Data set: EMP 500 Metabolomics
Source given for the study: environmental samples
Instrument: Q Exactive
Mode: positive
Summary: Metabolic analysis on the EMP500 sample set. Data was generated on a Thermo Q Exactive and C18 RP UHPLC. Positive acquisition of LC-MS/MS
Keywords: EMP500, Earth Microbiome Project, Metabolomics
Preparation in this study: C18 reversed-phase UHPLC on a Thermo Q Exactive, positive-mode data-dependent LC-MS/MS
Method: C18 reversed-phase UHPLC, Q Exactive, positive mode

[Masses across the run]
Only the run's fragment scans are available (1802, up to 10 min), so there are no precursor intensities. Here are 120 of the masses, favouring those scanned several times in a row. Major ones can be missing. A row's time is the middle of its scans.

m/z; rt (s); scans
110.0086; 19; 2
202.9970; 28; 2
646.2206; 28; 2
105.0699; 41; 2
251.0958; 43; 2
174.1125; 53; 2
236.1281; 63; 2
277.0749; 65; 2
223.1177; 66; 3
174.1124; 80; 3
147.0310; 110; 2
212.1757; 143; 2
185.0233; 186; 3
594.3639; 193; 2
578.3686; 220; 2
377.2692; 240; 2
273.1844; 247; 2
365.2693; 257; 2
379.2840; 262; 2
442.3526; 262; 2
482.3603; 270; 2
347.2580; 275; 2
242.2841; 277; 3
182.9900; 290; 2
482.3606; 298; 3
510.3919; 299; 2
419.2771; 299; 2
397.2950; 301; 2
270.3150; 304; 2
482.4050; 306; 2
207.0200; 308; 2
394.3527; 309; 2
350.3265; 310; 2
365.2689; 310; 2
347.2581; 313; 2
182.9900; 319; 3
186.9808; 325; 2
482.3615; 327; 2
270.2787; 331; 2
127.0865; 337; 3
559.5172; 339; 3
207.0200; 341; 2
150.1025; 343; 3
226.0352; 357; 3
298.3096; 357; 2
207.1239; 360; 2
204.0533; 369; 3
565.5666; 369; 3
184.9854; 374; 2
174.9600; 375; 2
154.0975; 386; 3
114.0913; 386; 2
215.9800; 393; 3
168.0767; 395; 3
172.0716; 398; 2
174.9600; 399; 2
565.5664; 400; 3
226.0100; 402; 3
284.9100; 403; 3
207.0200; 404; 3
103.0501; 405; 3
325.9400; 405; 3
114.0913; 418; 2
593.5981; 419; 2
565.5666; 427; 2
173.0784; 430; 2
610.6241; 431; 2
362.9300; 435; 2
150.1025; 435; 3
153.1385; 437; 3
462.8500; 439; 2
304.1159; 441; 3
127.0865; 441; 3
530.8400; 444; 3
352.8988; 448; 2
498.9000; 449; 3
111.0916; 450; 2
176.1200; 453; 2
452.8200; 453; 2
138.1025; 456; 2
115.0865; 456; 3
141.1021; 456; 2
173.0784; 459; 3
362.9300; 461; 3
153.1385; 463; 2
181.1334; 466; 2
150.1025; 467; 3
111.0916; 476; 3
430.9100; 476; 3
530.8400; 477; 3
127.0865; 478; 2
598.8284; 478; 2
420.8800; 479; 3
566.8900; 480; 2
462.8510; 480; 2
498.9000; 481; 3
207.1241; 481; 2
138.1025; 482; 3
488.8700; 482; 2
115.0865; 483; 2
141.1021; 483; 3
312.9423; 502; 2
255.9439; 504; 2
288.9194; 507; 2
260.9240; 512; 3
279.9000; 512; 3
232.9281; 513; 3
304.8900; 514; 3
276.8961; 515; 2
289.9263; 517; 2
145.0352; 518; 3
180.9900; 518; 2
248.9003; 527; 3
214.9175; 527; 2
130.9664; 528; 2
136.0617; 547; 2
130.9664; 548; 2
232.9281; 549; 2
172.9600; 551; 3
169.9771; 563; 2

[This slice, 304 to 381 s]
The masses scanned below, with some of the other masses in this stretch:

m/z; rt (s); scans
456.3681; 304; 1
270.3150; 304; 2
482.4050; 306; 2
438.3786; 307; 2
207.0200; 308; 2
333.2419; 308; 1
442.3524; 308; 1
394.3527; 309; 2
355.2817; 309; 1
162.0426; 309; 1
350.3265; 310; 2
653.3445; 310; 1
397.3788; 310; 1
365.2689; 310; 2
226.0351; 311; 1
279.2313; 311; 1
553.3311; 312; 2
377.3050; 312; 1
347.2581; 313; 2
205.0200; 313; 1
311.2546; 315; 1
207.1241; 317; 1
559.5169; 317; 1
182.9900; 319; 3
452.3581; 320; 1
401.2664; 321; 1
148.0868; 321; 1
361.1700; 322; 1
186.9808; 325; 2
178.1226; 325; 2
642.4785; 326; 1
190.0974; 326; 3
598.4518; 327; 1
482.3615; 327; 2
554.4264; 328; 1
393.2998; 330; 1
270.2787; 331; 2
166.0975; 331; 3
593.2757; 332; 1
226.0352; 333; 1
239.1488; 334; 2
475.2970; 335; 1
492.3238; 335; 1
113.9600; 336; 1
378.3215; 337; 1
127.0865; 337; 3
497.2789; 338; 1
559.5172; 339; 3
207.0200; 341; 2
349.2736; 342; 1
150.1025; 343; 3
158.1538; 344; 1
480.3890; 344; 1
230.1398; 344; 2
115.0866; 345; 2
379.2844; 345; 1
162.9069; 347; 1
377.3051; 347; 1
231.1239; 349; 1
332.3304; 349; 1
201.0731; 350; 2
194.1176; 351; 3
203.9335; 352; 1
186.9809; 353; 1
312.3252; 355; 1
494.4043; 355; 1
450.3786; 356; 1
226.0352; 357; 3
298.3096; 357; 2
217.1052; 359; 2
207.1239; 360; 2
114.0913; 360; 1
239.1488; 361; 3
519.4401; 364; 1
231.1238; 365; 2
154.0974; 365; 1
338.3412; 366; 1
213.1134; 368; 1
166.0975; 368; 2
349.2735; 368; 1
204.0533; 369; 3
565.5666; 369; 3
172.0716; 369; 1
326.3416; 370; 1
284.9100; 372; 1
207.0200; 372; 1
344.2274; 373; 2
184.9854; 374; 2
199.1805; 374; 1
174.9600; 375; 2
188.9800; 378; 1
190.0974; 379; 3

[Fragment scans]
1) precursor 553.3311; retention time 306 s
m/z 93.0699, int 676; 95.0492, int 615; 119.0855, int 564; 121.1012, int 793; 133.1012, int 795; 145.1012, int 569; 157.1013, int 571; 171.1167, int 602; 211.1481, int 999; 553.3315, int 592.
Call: Low-mass fragments fit 171.1167 C13H15+, 157.1013 C12H13+, 145.1012 C11H13+, 133.1012 C10H13+, 121.1012 C9H13+, 119.0855 C9H11+, 93.0699 C7H9+. Tentative formulas, best first: C37H45O4+, score 0.42.

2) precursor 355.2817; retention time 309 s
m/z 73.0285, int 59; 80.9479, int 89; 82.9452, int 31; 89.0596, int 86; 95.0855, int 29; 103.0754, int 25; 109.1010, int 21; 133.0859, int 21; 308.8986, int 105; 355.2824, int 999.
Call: Tentative composition C21H39O4+. A better scan would help confirm this.

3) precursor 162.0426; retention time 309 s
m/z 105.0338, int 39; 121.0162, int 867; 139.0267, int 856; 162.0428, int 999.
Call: Likely calcium adduct ion: CaC2H10N4O2+. (p = 0.67)

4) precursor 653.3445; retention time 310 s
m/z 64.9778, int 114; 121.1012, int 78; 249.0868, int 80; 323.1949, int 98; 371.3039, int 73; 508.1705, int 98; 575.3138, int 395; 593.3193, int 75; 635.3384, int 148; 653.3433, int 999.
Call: Low-mass fragments fit 121.1012 C9H13+.

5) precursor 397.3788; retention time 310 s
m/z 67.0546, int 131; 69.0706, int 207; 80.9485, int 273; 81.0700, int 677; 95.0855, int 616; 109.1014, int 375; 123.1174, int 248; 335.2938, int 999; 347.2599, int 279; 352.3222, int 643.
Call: Tentative composition C24H49N2O2+. This ion alone may not settle the call. (p = 0.62).
Peaks:
67.0546: C5H7+
69.0706: C5H9+
81.0700: C6H9+
95.0855: C7H11+
109.1014: C8H13+
123.1174: C9H15+
352.3222: C22H42NO2+ loss of C2H7N

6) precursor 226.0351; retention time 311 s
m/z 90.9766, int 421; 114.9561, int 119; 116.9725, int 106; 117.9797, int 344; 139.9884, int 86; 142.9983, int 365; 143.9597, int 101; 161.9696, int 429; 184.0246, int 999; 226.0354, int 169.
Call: Likely inorganic or metal-containing ion. A better scan would help confirm this. (p = 0.78)

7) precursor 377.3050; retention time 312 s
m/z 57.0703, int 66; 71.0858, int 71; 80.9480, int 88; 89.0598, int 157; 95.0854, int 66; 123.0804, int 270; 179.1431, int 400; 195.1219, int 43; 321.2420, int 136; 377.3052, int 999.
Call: Tentative composition C24H41O3+. (p = 0.52).
Structure candidates for C24H40O3 [M+H]+, most likely first:
CCCCCc1oc(C=CCCCCCCCCCCC(=O)O)c(C)c1C (in silico) 20%
not listed 80%
Peaks:
57.0703: C4H9+
71.0858: C5H11+
95.0854: C7H11+
123.0804: C8H11O+
179.1431: C12H19O+ loss of C12H22O2
321.2420: C20H33O3+ loss of C4H8
377.3052: C24H41O3+ precursor

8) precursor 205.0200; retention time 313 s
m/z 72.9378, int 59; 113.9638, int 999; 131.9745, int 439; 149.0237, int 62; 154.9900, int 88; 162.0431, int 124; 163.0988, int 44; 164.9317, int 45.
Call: Likely inorganic or metal-containing ion. (p = 0.80)

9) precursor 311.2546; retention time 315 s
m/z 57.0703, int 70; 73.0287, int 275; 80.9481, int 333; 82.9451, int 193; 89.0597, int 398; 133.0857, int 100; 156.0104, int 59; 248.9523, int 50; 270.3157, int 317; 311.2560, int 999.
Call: Low-mass fragments fit 89.0597 C4H9O2+, 73.0287 C3H5O2+, 57.0703 C4H9+. Commonly read as 89.0597 (polyethylene glycol unit), though other structures fit.

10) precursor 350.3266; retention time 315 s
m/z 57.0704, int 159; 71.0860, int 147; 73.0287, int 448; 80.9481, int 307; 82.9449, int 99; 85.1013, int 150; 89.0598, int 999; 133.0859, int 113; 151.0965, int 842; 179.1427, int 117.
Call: Tentatively 2-[2-(2-tridecoxyethoxy)ethoxy]ethanol, CCCCCCCCCCCCCOCCOCCOCCO or a related isomer (C19H40O4, [M+NH4]+). (p = 0.62).
Peaks:
57.0704: C4H9+
71.0860: C5H11+
73.0287: C3H5O2+
85.1013: C6H13+
151.0965: C6H15O4+ loss of C13H29N
179.1427: C12H19O+

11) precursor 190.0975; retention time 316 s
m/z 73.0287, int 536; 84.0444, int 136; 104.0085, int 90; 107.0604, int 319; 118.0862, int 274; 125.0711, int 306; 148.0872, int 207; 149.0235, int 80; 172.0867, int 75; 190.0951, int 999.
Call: Neutral losses: H2O to 172.0867, C2H2O to 148.0872. Low-mass fragments fit 172.0867 C10H10N3+, 107.0604 C6H7N2+, 84.0444 C4H6NO+. Commonly read as 84.0444 (glutamate or glutamine fragment), though other structures fit.

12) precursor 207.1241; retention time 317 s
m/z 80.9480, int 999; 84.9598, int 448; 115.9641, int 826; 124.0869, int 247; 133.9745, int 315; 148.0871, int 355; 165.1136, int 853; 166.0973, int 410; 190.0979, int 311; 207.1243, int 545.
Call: Composition C10H15N4O+; not identified further. A better scan would help confirm this.

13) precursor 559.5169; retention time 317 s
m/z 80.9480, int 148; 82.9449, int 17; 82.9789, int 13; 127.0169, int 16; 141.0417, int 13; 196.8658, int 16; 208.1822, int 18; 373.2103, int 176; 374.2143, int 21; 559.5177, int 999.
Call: Likely inorganic or metal-containing ion. A better scan would help confirm this. (p = 0.78)

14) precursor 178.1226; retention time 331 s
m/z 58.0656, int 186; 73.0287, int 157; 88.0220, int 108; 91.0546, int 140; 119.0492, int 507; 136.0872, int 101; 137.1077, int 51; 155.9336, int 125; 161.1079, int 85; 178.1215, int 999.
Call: Composition C11H16NO+; not identified further. (p = 1.00).
Structure candidates for C11H16NO [M]+, most likely first:
trimethyl(phenacyl)azanium, C[N+](C)(C)CC(=O)c1ccccc1 40%
(2-formylphenyl)methyl-trimethylazanium, C[N+](C)(C)Cc1ccccc1C=O 14%
(3-formylphenyl)methyl-trimethylazanium, C[N+](C)(C)Cc1cccc(C=O)c1 10%
(4-formylphenyl)methyl-trimethylazanium, C[N+](C)(C)Cc1ccc(C=O)cc1 3%
not listed 33%
Peaks:
58.0656: C3H8N+ loss of C8H8O
91.0546: C7H7+ loss of C4H9NO
119.0492: C8H7O+ loss of C3H9N
178.1215: C11H16NO+ precursor

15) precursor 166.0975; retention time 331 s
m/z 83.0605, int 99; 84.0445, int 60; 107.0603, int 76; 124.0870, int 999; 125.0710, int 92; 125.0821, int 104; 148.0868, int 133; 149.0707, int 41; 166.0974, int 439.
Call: Likely formula C8H11N3O ([M+H]+, ion C8H12N3O+). (p = 0.88).
Structure candidates for C8H11N3O [M+H]+, most likely first:
N-(2,5-dimethylpyrimidin-4-yl)acetamide, CC(=O)Nc1nc(C)ncc1C (in silico) 9%
CC(=O)Nc1cnc(C)nc1C (in silico) 4%
CC(=O)Nc1nc(C)cnc1C (in silico) 4%
not listed 83%
Peaks:
83.0605: C4H7N2+ loss of C4H5NO
84.0445: C4H6NO+ loss of C4H6N2
107.0603: C6H7N2+ loss of C2H5NO
124.0870: C6H10N3+ loss of C2H2O
125.0710: C6H9N2O+ loss of C2H3N
148.0868: C8H10N3+ loss of H2O
149.0707: C8H9N2O+ loss of NH3
166.0974: C8H12N3O+ precursor

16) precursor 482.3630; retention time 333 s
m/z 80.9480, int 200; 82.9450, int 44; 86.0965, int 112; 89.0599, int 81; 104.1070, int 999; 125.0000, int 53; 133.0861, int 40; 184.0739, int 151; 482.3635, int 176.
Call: Level 3: C24H52NO6P | [M+H]+ | LPC O-16:0 or isomer.
Peaks:
86.0965: C5H12N+
104.1070: C5H14NO+
125.0000: C2H6O4P+
184.0739: C5H15NO4P+
482.3635: C24H53NO6P+ precursor

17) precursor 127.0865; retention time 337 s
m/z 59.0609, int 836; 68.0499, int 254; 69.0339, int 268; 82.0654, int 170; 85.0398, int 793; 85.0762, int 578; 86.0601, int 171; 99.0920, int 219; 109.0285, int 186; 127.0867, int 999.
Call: Likely formula C6H10N2O ([M+H]+, ion C6H11N2O+). (p = 0.91).
Structure candidates for C6H10N2O [M+H]+, most likely first:
2,4-dimethyl-4,5-dihydro-1H-pyrimidin-6-one, CC1=NC(C)CC(=O)N1 51%
2,5-dimethyl-4,5-dihydro-1H-pyrimidin-6-one, CC1=NCC(C)C(=O)N1 12%
2-methyl-1,4,5,6-tetrahydro-1,3-diazepin-7-one, CC1=NCCCC(=O)N1 5%
not listed 32%
Peaks:
59.0609: C2H7N2+ loss of C4H4O
68.0499: C4H6N+ loss of C2H5NO
69.0339: C4H5O+ loss of C2H6N2
82.0654: C5H8N+ loss of CH3NO
85.0398: C3H5N2O+ loss of C3H6
85.0762: C4H9N2+ loss of C2H2O
86.0601: C4H8NO+ loss of C2H3N
99.0920: C5H11N2+ loss of CO
127.0867: C6H11N2O+ precursor

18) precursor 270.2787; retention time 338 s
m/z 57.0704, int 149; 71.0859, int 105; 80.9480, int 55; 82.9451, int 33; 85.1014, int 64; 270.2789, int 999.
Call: Composition C17H36NO+; not identified further. (p = 0.99).
Peaks:
57.0704: C4H9+
71.0859: C5H11+ loss of C12H25NO
85.1014: C6H13+ loss of C11H23NO
270.2789: C17H36NO+ precursor

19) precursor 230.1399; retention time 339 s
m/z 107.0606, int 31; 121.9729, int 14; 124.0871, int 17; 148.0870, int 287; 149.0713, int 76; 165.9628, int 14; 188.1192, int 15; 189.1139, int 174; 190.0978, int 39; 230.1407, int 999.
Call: Composition C12H16N5+; not identified further. (p = 0.94).
Peaks:
107.0606: C6H7N2+ loss of C6H9N3
124.0871: C6H10N3+ loss of C6H6N2
148.0870: C8H10N3+ loss of C4H6N2
188.1192: C11H14N3+ loss of CH2N2
189.1139: C10H13N4+ loss of C2H3N
230.1407: C12H16N5+ precursor

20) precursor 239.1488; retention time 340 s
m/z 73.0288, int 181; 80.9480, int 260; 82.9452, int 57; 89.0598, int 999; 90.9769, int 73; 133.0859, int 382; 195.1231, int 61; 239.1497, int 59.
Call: pentaethylene glycol, OCCOCCOCCOCCOCCO; C10H22O6, [M+H]+. No standard was run. (p = 0.91). Class: Organooxygen compounds.
Structure candidates for C10H22O6 [M+H]+, most likely first:
pentaethylene glycol, OCCOCCOCCOCCOCCO 91%
not listed 9%
Peaks:
73.0288: C3H5O2+
89.0598: C4H9O2+ (piece *CCOCCO)
133.0859: C6H13O3+ (piece *CCOCCOCCO)
195.1231: C8H19O5+ loss of C2H4O
239.1497: C10H23O6+ precursor

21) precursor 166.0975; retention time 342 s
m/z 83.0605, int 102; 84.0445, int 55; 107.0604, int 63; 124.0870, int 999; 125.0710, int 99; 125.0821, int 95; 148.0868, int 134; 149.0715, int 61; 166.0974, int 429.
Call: Likely formula C8H11N3O ([M+H]+, ion C8H12N3O+). (p = 0.89).
Structure candidates for C8H11N3O [M+H]+, most likely first:
N-(2,5-dimethylpyrimidin-4-yl)acetamide, CC(=O)Nc1nc(C)ncc1C (in silico) 9%
CC(=O)Nc1cnc(C)nc1C (in silico) 4%
CC(=O)Nc1nc(C)cnc1C (in silico) 4%
not listed 83%
Peaks:
83.0605: C4H7N2+ loss of C4H5NO
84.0445: C4H6NO+ loss of C4H6N2
107.0604: C6H7N2+ loss of C2H5NO
124.0870: C6H10N3+ loss of C2H2O
125.0710: C6H9N2O+ loss of C2H3N
148.0868: C8H10N3+ loss of H2O
149.0715: C8H9N2O+ loss of NH3
166.0974: C8H12N3O+ precursor

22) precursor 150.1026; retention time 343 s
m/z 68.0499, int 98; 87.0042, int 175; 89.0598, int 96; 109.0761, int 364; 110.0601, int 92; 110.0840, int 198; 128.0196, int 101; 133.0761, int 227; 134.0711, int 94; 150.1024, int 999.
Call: Composition C8H12N3+; not identified further. (p = 1.00).
Peaks:
68.0499: C4H6N+ loss of C4H6N2
109.0761: C6H9N2+ loss of C2H3N
133.0761: C8H9N2+ loss of NH3
134.0711: C7H8N3+ loss of CH4
150.1024: C8H12N3+ precursor

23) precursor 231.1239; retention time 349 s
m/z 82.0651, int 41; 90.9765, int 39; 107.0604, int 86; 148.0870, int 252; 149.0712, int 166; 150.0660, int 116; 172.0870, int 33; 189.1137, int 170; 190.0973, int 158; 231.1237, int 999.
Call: Composition C12H15N4O+; not identified further. (p = 1.00).
Peaks:
82.0651: C5H8N+ loss of C7H7N3O
107.0604: C6H7N2+ loss of C6H8N2O
148.0870: C8H10N3+ loss of C4H5NO
149.0712: C8H9N2O+ loss of C4H6N2
150.0660: C7H8N3O+ loss of C5H7N
172.0870: C10H10N3+ loss of C2H5NO
189.1137: C10H13N4+ loss of C2H2O
190.0973: C10H12N3O+ loss of C2H3N
231.1237: C12H15N4O+ precursor

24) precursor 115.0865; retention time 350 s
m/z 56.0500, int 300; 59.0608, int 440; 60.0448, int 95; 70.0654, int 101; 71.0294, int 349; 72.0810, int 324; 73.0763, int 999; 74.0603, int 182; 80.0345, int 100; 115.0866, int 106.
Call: Likely formula C5H10N2O ([M+H]+, ion C5H11N2O+). (p = 0.90).
Structure candidates for C5H10N2O [M+H]+, most likely first:
N-(1-aminopropylidene)acetamide, CCC(N)=NC(C)=O 6%
N-ethanimidoyl-N-methylacetamide, CC(=N)N(C)C(C)=O 5%
not listed 89%
Peaks:
56.0500: C3H6N+ loss of C2H5NO
59.0608: C2H7N2+ loss of C3H4O
60.0448: C2H6NO+ loss of C3H5N
70.0654: C4H8N+ loss of CH3NO
72.0810: C4H10N+ loss of HNCO
73.0763: C3H9N2+ loss of C2H2O
74.0603: C3H8NO+ loss of C2H3N
115.0866: C5H11N2O+ precursor

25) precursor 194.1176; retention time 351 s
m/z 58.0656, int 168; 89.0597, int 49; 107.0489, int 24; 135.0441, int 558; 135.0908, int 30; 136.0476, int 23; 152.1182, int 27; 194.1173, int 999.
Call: Composition C11H16NO2+; not identified further. (p = 1.00).
Structure candidates for C11H16NO2 [M]+, most likely first:
(4-carboxyphenyl)methyl-trimethylazanium, C[N+](C)(C)Cc1ccc(C(=O)O)cc1 41%
not listed 59%
Peaks:
58.0656: C3H8N+ loss of C8H8O2
107.0489: C7H7O+ loss of C4H9NO
135.0441: C8H7O2+ loss of C3H9N
194.1173: C11H16NO2+ precursor

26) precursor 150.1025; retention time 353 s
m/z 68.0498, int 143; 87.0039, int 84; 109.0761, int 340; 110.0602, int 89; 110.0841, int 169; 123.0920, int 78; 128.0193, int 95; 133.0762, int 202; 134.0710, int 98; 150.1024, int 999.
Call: Composition C8H12N3+; not identified further. (p = 0.99).
Peaks:
68.0498: C4H6N+ loss of C4H6N2
109.0761: C6H9N2+ loss of C2H3N
123.0920: C7H11N2+ loss of HCN
133.0762: C8H9N2+ loss of NH3
134.0710: C7H8N3+ loss of CH4
150.1024: C8H12N3+ precursor

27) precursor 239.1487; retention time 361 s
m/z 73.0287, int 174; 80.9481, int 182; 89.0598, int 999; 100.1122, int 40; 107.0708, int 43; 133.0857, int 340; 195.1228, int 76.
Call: pentaethylene glycol, OCCOCCOCCOCCOCCO; C10H22O6, [M+H]+. No standard was run. (p = 0.90).
Structure candidates for C10H22O6 [M+H]+, most likely first:
pentaethylene glycol, OCCOCCOCCOCCOCCO 90%
not listed 10%
Peaks:
73.0287: C3H5O2+
89.0598: C4H9O2+ (piece *CCOCCO)
107.0708: C4H11O3+ (piece *OCCOCCO)
133.0857: C6H13O3+ (piece *CCOCCOCCO)
195.1228: C8H19O5+ loss of C2H4O

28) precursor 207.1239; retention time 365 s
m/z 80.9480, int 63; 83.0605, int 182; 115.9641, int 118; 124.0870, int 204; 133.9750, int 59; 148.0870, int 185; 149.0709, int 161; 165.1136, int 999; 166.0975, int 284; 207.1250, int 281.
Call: Composition C10H15N4O+; not identified further. (p = 0.95).
Peaks:
83.0605: C4H7N2+ loss of C6H8N2O
124.0870: C6H10N3+ loss of C4H5NO
148.0870: C8H10N3+ loss of C2H5NO
149.0709: C8H9N2O+ loss of C2H6N2
165.1136: C8H13N4+ loss of C2H2O
166.0975: C8H12N3O+ loss of C2H3N
207.1250: C10H15N4O+ precursor

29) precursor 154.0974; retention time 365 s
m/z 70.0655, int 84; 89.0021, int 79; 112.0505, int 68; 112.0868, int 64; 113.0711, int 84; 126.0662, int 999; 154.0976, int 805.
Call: Composition C7H12N3O+; not identified further. (p = 1.00).
Peaks:
70.0655: C4H8N+ loss of C3H4N2O
112.0505: C4H6N3O+ loss of C3H6
112.0868: C5H10N3+ loss of C2H2O
113.0711: C5H9N2O+ loss of C2H3N
126.0662: C5H8N3O+ loss of C2H4
154.0976: C7H12N3O+ precursor

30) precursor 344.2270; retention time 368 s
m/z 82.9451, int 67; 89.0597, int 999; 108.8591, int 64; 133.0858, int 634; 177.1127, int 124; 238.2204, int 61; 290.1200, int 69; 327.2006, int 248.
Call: heptaethylene glycol, OCCOCCOCCOCCOCCOCCOCCO; C14H30O8, [M+NH4]+. No standard was run. (p = 0.94).
Structure candidates for C14H30O8 [M+NH4]+, most likely first:
heptaethylene glycol, OCCOCCOCCOCCOCCOCCOCCO 94%
not listed 6%
Peaks:
89.0597: C4H9O2+ (piece *CCOCCO)
133.0858: C6H13O3+ (piece *CCOCCOCCO)
177.1127: C8H17O4+ (piece *CCOCCOCCOCCO)
327.2006: C14H31O8+ loss of NH3

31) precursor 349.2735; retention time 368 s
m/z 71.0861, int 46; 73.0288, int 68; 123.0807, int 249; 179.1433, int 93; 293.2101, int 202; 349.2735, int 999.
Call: Composition C22H37O3+; not identified further. (p = 0.96).
Structure candidates for C22H36O3 [M+H]+, most likely first:
12,15-Epoxy-13,14-dimethyleicosa-10,12,14-trienoic acid, CCCCCc1oc(C=CCCCCCCCCC(=O)O)c(C)c1C 14%
CC(=O)CCC1C(=O)CCC2CC3(C)C(CCC3OC(C)(C)C)CC21 8%
Cc1cc(C)c(C(C)(C)CC(=O)OC(C)(C)C)c(OCC(C)(C)C)c1 7%
not listed 71%
Peaks:
71.0861: C5H11+
73.0288: C3H5O2+
123.0807: C8H11O+
179.1433: C12H19O+ loss of C10H18O2
293.2101: C18H29O3+ loss of C4H8
349.2735: C22H37O3+ precursor

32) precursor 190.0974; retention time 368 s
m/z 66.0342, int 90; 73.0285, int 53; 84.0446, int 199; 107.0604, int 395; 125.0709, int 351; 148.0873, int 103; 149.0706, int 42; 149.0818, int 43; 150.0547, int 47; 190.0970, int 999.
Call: Likely formula C10H11N3O ([M+H]+, ion C10H12N3O+). (p = 0.90).
Structure candidates for C10H11N3O [M+H]+, most likely first:
Cc1cc(C)n2c(=O)cc(C)nc2n1 (in silico) 20%
not listed 80%
Peaks:
66.0342: C4H4N+ loss of C6H8N2O
84.0446: C4H6NO+ loss of C6H6N2
107.0604: C6H7N2+ loss of C4H5NO
125.0709: C6H9N2O+ loss of C4H3N
148.0873: C8H10N3+ loss of C2H2O
149.0706: C8H9N2O+ loss of C2H3N
190.0970: C10H12N3O+ precursor

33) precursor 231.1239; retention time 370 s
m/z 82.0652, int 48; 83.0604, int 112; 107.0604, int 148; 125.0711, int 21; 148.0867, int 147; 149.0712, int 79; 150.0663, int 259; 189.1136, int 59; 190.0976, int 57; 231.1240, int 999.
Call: Likely formula C12H14N4O ([M+H]+, ion C12H15N4O+). (p = 0.94).
Structure candidates for C12H14N4O [M+H]+, most likely first:
Cc1cc(-n2c(C)nc(C)cc2=O)nc(C)n1 (in silico) 6%
Cc1cc(N2N=C(C3CC3)CC2=O)nc(C)n1 4%
not listed 90%
Peaks:
82.0652: C5H8N+ loss of C7H7N3O
83.0604: C4H7N2+ loss of C8H8N2O
107.0604: C6H7N2+ loss of C6H8N2O
125.0711: C6H9N2O+ loss of C6H6N2
148.0867: C8H10N3+ loss of C4H5NO
149.0712: C8H9N2O+ loss of C4H6N2
150.0663: C7H8N3O+ loss of C5H7N
189.1136: C10H13N4+ loss of C2H2O
190.0976: C10H12N3O+ loss of C2H3N
231.1240: C12H15N4O+ precursor

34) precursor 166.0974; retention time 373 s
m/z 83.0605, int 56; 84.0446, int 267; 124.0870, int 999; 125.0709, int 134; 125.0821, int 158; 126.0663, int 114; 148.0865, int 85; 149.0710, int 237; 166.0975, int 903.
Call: Composition C8H12N3O+; not identified further. (p = 1.00).
Peaks:
83.0605: C4H7N2+ loss of C4H5NO
84.0446: C4H6NO+ loss of C4H6N2
124.0870: C6H10N3+ loss of C2H2O
125.0709: C6H9N2O+ loss of C2H3N
126.0663: C5H8N3O+ loss of C3H4
148.0865: C8H10N3+ loss of H2O
149.0710: C8H9N2O+ loss of NH3
166.0975: C8H12N3O+ precursor

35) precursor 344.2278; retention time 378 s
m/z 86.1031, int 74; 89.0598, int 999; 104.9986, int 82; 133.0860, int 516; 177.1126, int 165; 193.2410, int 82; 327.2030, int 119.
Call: heptaethylene glycol, OCCOCCOCCOCCOCCOCCOCCO; C14H30O8, [M+NH4]+. No standard was run. (p = 0.94).
Structure candidates for C14H30O8 [M+NH4]+, most likely first:
heptaethylene glycol, OCCOCCOCCOCCOCCOCCOCCO 94%
not listed 6%
Peaks:
89.0598: C4H9O2+ (piece *CCOCCO)
133.0860: C6H13O3+ (piece *CCOCCOCCO)
177.1126: C8H17O4+ (piece *CCOCCOCCOCCO)
327.2030: C14H31O8+ loss of NH3

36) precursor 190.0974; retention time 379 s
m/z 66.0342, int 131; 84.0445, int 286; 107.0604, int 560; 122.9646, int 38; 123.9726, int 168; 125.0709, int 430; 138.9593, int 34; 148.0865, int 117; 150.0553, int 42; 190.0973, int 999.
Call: Likely formula C10H11N3O ([M+H]+, ion C10H12N3O+). (p = 0.92).
Structure candidates for C10H11N3O [M+H]+, most likely first:
Cc1cc(C)n2c(=O)cc(C)nc2n1 (in silico) 20%
not listed 80%
Peaks:
66.0342: C4H4N+ loss of C6H8N2O
84.0445: C4H6NO+ loss of C6H6N2
107.0604: C6H7N2+ loss of C4H5NO
125.0709: C6H9N2O+ loss of C4H3N
148.0865: C8H10N3+ loss of C2H2O
190.0973: C10H12N3O+ precursor

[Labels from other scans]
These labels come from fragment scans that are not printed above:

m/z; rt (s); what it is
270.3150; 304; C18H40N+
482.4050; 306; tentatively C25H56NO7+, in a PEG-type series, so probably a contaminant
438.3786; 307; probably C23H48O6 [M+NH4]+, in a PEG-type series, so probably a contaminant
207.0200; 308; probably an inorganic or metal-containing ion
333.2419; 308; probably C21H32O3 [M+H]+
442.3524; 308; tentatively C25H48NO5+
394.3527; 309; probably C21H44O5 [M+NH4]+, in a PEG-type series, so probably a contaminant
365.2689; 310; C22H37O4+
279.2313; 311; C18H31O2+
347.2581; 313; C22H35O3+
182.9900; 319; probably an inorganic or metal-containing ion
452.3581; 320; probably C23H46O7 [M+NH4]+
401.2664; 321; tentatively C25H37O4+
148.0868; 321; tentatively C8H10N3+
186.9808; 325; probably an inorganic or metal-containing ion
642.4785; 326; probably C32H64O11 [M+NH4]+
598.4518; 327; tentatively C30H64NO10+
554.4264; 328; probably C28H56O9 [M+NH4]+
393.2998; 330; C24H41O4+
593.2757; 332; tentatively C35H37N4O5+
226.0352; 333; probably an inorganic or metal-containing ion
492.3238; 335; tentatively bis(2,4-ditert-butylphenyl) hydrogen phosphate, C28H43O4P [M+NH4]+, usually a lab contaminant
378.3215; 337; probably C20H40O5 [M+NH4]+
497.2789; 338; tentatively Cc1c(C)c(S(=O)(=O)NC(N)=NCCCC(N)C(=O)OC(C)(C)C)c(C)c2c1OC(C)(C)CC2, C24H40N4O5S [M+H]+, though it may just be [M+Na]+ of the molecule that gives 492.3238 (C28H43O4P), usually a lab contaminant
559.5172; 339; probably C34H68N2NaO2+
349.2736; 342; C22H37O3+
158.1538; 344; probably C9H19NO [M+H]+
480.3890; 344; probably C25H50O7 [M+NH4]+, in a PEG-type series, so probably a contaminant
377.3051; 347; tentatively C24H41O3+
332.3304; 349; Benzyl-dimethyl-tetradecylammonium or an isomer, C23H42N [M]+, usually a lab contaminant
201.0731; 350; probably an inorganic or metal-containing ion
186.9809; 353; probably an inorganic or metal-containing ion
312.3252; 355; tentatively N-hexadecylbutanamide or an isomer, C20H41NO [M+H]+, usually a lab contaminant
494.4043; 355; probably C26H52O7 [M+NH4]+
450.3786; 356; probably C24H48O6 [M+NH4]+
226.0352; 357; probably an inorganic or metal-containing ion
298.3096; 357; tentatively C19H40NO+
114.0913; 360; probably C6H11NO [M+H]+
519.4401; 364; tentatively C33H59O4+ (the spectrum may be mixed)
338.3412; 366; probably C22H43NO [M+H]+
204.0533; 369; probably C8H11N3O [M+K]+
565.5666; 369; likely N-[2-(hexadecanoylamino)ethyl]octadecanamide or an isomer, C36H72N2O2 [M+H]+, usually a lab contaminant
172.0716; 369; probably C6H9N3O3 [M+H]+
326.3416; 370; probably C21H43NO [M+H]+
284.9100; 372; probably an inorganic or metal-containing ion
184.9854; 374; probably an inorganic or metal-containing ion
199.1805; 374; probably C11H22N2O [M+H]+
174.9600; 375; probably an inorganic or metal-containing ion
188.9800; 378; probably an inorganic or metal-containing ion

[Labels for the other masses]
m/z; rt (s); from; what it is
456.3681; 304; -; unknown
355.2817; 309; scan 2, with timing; tentatively C21H39O4+, though it may just be [M+Na]+ of the molecule that gives 350.3265 (tentatively 2-[2-(2-tridecoxyethoxy)ethoxy]ethanol or an isomer), usually a lab contaminant
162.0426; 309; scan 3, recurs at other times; probably a calcium adduct ion (perhaps background, or a peak's tail)
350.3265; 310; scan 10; tentatively 2-[2-(2-tridecoxyethoxy)ethoxy]ethanol or an isomer, C19H40O4 [M+NH4]+, usually a lab contaminant
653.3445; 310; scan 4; unknown
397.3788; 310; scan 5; tentatively C24H49N2O2+
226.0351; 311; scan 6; probably an inorganic or metal-containing ion
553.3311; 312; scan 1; unknown
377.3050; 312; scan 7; tentatively C24H41O3+
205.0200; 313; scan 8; probably an inorganic or metal-containing ion
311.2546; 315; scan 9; unknown
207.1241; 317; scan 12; probably C10H15N4O+
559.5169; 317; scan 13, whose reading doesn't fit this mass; unknown
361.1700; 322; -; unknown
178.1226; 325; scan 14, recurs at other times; C11H16NO+ (perhaps background, or a peak's tail)
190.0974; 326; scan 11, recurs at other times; unknown (perhaps background, or a peak's tail)
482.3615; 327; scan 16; tentatively LPC O-16:0 or an isomer, C24H52NO6P [M+H]+
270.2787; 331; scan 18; C17H36NO+
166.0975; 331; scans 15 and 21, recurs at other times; probably C8H11N3O [M+H]+ (perhaps background, or a peak's tail)
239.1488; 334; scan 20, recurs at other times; pentaethylene glycol, C10H22O6 [M+H]+, usually a lab contaminant (perhaps background, or a peak's tail)
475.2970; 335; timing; probably [M+H]+ of the molecule that gives 492.3238 (C28H43O4P), usually a lab contaminant
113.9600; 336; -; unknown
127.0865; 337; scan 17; probably C6H10N2O [M+H]+
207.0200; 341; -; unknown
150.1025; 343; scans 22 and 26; C8H12N3+
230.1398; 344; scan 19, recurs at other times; C12H16N5+ (perhaps background, or a peak's tail)
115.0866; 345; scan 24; probably C5H10N2O [M+H]+
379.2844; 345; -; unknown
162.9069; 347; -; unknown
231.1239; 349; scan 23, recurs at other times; C12H15N4O+ (perhaps background, or a peak's tail)
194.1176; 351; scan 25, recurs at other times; C11H16NO2+ (perhaps background, or a peak's tail)
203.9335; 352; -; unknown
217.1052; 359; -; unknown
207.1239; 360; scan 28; C10H15N4O+
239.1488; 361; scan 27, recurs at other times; pentaethylene glycol, C10H22O6 [M+H]+, usually a lab contaminant (perhaps background, or a peak's tail)
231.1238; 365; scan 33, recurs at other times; probably C12H14N4O [M+H]+ (perhaps background, or a peak's tail)
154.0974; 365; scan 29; C7H12N3O+
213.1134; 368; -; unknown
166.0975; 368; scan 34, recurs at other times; C8H12N3O+ (perhaps background, or a peak's tail)
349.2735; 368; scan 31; C22H37O3+
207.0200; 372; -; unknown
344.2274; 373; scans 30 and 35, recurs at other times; heptaethylene glycol, C14H30O8 [M+NH4]+, usually a lab contaminant (perhaps background, or a peak's tail)
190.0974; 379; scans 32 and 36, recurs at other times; probably C10H11N3O [M+H]+ (perhaps background, or a peak's tail)

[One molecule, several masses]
- At 335 s, 2 masses probably come from one molecule, tentatively bis(2,4-ditert-butylphenyl) hydrogen phosphate (C28H43O4P), usually a lab contaminant: 492.3238 [M+NH4]+ and 475.2970 [M+H]+.